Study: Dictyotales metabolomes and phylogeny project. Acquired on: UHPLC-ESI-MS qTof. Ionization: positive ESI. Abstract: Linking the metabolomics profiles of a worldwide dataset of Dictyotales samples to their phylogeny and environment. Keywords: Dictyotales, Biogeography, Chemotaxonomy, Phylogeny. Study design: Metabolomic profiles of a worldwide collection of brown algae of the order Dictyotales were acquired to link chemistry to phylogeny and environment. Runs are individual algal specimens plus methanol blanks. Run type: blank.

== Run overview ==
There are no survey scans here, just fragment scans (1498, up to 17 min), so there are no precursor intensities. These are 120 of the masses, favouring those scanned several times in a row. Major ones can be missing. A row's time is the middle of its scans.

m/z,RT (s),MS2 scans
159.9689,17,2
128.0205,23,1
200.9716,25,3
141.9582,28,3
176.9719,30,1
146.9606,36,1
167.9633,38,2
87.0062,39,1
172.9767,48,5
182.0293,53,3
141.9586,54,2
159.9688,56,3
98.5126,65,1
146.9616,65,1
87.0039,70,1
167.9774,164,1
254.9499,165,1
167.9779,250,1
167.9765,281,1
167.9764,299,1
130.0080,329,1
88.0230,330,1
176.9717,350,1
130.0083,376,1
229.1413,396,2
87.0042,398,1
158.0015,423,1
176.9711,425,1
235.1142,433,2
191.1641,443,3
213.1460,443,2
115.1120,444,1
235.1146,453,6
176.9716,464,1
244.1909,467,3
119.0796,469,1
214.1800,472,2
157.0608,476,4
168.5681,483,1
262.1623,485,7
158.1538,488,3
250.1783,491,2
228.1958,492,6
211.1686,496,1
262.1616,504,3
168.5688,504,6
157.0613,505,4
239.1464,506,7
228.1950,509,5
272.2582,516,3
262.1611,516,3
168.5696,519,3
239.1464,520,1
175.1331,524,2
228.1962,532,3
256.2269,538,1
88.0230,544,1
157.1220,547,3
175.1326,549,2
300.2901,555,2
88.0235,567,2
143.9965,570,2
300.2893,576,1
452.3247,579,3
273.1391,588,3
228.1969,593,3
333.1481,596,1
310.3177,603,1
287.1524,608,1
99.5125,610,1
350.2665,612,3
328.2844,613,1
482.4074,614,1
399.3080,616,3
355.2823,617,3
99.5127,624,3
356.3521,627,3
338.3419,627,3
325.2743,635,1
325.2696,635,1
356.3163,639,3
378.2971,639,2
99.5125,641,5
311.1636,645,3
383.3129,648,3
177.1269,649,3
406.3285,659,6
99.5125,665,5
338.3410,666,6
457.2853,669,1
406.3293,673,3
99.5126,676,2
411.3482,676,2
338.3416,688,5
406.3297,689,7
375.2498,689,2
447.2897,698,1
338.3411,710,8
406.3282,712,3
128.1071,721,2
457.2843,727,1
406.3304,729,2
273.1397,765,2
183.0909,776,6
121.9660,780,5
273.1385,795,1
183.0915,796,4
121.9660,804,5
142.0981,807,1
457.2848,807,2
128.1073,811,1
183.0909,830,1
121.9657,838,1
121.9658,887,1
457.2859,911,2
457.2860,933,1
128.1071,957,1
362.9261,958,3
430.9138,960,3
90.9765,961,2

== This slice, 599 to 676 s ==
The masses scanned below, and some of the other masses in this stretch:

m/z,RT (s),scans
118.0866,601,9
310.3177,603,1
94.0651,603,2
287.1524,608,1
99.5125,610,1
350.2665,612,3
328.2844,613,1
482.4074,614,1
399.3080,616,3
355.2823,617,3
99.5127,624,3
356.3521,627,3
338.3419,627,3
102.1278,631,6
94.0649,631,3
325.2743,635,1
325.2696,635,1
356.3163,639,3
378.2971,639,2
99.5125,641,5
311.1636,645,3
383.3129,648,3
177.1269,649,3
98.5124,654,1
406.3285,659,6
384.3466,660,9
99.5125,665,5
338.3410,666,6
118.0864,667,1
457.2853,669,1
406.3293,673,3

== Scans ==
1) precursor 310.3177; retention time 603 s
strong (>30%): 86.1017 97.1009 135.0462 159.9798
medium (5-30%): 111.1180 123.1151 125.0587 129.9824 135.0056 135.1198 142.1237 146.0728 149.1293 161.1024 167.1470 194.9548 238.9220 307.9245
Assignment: Formula: undetermined. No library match.

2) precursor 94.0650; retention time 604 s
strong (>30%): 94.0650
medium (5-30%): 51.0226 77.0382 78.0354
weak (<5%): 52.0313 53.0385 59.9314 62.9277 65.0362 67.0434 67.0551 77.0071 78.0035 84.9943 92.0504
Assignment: Ion formula C6H8N+; adduct and structure open. A better scan would help confirm this.
Peaks:
51.0226: C4H3+ (loss of C2H5N)
53.0385: C4H5+ (loss of C2H3N)
67.0551: C5H7+ (loss of HCN)
77.0382: C6H5+ (loss of NH3)
94.0650: C6H8N+ (precursor)

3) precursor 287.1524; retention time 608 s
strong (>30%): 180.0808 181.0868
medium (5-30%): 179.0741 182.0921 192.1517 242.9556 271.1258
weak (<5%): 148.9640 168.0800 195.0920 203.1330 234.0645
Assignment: Tentative composition C20H19N2+. A better scan would help confirm this.
Peaks:
168.0800: C12H10N+ (loss of C8H9N)
180.0808: C13H10N+ (loss of C7H9N)
195.0920: C13H11N2+ (loss of C7H8)

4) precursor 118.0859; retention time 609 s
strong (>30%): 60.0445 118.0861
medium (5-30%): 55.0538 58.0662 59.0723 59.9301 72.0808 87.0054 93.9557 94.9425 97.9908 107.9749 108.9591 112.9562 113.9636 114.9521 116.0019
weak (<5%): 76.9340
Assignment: Ion formula C5H12NO2+; adduct and structure open.

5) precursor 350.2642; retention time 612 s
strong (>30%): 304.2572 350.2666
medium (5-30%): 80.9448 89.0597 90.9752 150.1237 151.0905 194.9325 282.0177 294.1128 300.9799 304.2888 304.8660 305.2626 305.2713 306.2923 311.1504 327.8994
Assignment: Tentative composition C19H37NNaO3+. This ion alone may not settle the call.

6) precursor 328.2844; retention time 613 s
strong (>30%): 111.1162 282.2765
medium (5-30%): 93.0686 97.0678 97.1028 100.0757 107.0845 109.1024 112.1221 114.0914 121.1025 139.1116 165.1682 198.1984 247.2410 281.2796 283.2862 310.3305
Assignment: Ion formula C19H38NO3+; adduct and structure open.

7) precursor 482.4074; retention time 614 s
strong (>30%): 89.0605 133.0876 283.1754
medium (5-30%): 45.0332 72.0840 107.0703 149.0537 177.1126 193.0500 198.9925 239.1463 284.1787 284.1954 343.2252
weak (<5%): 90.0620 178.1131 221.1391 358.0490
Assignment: Ion formula C25H56NO7+; adduct and structure open. Class: Organooxygen compounds.
Peaks:
45.0332: C2H5O+
107.0703: C4H11O3+
283.1754: C12H27O7+ (loss of C13H29N)

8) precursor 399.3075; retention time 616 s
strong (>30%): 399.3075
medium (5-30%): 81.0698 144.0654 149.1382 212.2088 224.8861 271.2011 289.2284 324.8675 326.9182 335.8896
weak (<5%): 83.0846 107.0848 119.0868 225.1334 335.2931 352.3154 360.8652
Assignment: Losses from the precursor: CH2O2 + H2O to 335.2931. Formula: undetermined. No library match.

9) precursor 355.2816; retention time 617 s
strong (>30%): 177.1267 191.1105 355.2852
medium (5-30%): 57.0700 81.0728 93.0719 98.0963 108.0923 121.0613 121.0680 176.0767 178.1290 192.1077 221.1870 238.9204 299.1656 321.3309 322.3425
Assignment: Tentative composition C21H39O4+. A better scan would help confirm this.

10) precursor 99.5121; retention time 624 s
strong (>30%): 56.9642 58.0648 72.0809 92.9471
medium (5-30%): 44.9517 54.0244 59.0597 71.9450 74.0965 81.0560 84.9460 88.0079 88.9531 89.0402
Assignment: Formula: undetermined. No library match.

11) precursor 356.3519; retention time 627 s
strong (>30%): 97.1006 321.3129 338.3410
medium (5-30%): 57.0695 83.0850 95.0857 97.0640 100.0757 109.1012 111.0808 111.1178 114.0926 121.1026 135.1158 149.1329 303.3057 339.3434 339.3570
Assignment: Ion C22H46NO2+, likely [M+H]+ of C22H45NO2; structure open. Class: Fatty Acyls.
Peaks:
57.0695: C4H9+
83.0850: C6H11+
95.0857: C7H11+
97.0640: C6H9O+
97.1006: C7H13+
100.0757: C5H10NO+
109.1012: C8H13+
111.0808: C7H11O+
111.1178: C8H15+
149.1329: C11H17+
303.3057: C22H39+ (loss of 2 H2O + NH3)
338.3410: C22H44NO+ (loss of H2O)

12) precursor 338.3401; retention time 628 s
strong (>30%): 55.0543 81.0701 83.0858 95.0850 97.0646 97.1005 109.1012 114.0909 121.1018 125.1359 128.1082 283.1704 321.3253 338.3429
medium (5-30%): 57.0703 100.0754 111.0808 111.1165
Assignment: Comes out with scan 11, and together they fit one molecule, C22H45NO2, as [M+H]+ there and [M+H-H2O]+ here. From this scan alone: Likely the lipid FA 22:1 amide (C22H43NO, [M+H]+).
Peaks:
55.0543: C4H7+
57.0703: C4H9+
81.0701: C6H9+
83.0858: C6H11+
95.0850: C7H11+
97.0646: C6H9O+
97.1005: C7H13+
100.0754: C5H10NO+
109.1012: C8H13+
111.0808: C7H11O+
111.1165: C8H15+
114.0909: C6H12NO+
121.1018: C9H13+
338.3429: C22H44NO+ (precursor)

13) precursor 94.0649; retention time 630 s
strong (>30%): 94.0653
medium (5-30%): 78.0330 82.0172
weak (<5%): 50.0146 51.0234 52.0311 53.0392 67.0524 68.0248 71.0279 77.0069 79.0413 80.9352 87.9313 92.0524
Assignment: Ion formula C6H8N+; adduct and structure open. A better scan would help confirm this.
Peaks:
50.0146: C4H2+•
51.0234: C4H3+ (loss of C2H5N)
53.0392: C4H5+ (loss of C2H3N)
78.0330: C5H4N+ (loss of CH4)
94.0653: C6H8N+ (precursor)

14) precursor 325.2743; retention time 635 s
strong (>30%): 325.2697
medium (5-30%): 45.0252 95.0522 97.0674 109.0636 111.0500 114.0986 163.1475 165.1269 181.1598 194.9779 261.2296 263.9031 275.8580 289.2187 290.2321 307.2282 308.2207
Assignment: Formula: undetermined. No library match.

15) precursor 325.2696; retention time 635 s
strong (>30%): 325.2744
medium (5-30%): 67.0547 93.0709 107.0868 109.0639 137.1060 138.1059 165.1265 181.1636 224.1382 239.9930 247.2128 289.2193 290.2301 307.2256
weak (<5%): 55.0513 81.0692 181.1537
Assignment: Formula: undetermined. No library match.

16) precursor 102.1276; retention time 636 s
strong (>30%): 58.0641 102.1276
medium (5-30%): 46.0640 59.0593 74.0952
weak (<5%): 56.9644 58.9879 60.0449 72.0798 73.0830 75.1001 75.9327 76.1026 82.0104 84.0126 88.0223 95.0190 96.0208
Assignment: Ion formula C6H16N+; adduct and structure open. A better scan would help confirm this.

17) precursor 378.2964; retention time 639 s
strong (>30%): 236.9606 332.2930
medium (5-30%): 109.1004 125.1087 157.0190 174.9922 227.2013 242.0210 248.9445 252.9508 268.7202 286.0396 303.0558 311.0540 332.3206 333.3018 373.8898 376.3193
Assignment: Losses from the precursor: CH2O2 to 332.2930. Formula: undetermined. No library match.

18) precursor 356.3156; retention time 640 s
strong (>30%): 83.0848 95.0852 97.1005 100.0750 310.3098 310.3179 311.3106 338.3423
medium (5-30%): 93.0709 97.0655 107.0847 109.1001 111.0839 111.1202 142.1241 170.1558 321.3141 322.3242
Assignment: Ion formula C21H42NO3+; adduct and structure open. A better scan would help confirm this.

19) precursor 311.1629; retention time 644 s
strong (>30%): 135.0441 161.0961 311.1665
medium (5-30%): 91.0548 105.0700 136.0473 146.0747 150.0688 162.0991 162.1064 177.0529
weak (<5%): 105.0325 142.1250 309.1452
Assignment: C20H22O3, seen as [M+H]+; assigned to Avobenzone, COc1ccc(C(=O)CC(=O)c2ccc(C(C)(C)C)cc2)cc1. Class: Linear 1,3-diarylpropanoids.
Structure candidates for C20H22O3 [M+H]+, most likely first:
Avobenzone, COc1ccc(C(=O)CC(=O)c2ccc(C(C)(C)C)cc2)cc1, p=94%
not listed, p=6%
Peaks:
91.0548: C7H7+
105.0700: C8H9+
135.0441: C8H7O2+ methylenedioxybenzyl or methoxybenzoyl
161.0961: C11H13O+ (loss of C9H10O2)
311.1665: C20H23O3+ (precursor)

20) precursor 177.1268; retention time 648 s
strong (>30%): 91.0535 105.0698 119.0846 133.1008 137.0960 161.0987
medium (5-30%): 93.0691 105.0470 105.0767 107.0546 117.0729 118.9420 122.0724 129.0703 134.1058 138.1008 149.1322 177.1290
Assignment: Ion formula C12H17O+; adduct and structure open.
Peaks:
91.0535: C7H7+ (loss of C5H10O)
93.0691: C7H9+ (loss of C5H8O)
105.0698: C8H9+ (loss of C4H8O)
119.0846: C9H11+ (loss of C3H6O)
122.0724: C8H10O+•
129.0703: C10H9+
133.1008: C10H13+ (loss of C2H4O)
137.0960: C9H13O+ (loss of C3H4)
149.1322: C11H17+ (loss of CO)
177.1290: C12H17O+ (precursor)

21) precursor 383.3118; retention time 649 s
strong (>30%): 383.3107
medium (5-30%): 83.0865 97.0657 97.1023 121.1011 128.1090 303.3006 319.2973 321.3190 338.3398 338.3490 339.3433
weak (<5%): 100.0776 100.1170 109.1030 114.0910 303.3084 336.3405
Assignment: Losses from the precursor: CH2O2 + H2O to 319.2973. Formula: undetermined. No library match.

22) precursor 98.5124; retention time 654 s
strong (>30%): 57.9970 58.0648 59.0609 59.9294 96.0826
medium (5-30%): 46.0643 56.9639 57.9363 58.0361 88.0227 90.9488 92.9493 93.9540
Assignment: Formula: undetermined. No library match.

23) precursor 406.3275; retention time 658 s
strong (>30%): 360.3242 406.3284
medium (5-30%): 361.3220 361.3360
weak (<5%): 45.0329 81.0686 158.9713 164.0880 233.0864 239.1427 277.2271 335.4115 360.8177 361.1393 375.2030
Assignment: Ion C23H45NNaO3+, likely [M+Na]+ of C23H45NO3; structure open. This ion alone may not settle the call.
Peaks:
45.0329: C2H5O+
360.3242: C22H43NNaO+ (loss of CH2O2)
406.3284: C23H45NNaO3+ (precursor)

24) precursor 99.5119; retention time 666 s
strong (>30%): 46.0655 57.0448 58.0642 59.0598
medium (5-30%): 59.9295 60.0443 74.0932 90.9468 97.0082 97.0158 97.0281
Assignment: Formula: undetermined. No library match.

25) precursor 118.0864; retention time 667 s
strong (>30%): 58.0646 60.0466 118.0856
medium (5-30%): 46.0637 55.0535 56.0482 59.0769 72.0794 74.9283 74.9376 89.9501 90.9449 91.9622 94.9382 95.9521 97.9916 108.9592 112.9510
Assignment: Ion formula C5H12NO2+; adduct and structure open.

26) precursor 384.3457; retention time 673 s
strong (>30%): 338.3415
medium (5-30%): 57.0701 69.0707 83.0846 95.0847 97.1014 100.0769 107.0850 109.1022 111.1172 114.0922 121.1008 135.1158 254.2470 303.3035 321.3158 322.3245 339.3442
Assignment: Ion C23H46NO3+, likely [M+H]+ of C23H45NO3; structure open.
Peaks:
57.0701: C4H9+
69.0707: C5H9+
83.0846: C6H11+
95.0847: C7H11+
97.1014: C7H13+
107.0850: C8H11+
111.1172: C8H15+
114.0922: C6H12NO+
121.1008: C9H13+
135.1158: C10H15+
254.2470: C16H32NO+ (loss of C7H14O2)
303.3035: C22H39+
321.3158: C22H41O+ (loss of CH5NO2)
338.3415: C22H44NO+ (loss of CH2O2)

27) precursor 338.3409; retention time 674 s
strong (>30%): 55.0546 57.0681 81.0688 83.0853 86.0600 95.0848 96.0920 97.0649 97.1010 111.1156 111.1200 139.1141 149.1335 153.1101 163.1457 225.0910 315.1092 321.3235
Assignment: Formula: undetermined. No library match.

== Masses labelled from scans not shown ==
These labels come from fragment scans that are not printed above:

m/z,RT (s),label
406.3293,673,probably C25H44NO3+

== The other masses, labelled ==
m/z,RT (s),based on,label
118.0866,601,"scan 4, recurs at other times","probably C5H12NO2+ (perhaps background, or a peak's tail)"
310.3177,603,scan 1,no label
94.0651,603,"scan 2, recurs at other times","probably C6H8N+ (perhaps background, or a peak's tail)"
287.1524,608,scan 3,tentatively C20H19N2+
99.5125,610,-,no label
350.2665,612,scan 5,tentatively C19H37NNaO3+
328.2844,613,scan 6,probably C19H38NO3+
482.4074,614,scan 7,C25H56NO7+
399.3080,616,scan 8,no label
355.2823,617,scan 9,tentatively C21H39O4+
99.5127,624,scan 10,no label
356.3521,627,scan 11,probably C22H45NO2 [M+H]+
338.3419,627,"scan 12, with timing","likely FA 22:1 amide, C22H43NO [M+H]+, usually a lab contaminant, though it may just be [M+H-H2O]+ of the molecule that gives 356.3521 (C22H45NO2)"
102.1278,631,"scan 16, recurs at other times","probably C6H16N+ (perhaps background, or a peak's tail)"
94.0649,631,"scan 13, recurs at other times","probably C6H8N+ (perhaps background, or a peak's tail)"
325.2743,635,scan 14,no label
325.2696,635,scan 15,no label
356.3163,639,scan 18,probably C21H42NO3+
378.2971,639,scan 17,no label
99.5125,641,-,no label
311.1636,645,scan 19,"Avobenzone, C20H22O3 [M+H]+"
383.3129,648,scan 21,no label
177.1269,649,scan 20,C12H17O+
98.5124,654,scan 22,no label
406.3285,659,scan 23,probably C23H45NO3 [M+Na]+
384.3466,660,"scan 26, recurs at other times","probably C23H45NO3 [M+H]+ (perhaps background, or a peak's tail)"
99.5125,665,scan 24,no label
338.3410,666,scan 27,no label
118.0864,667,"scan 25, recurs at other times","probably C5H12NO2+ (perhaps background, or a peak's tail)"
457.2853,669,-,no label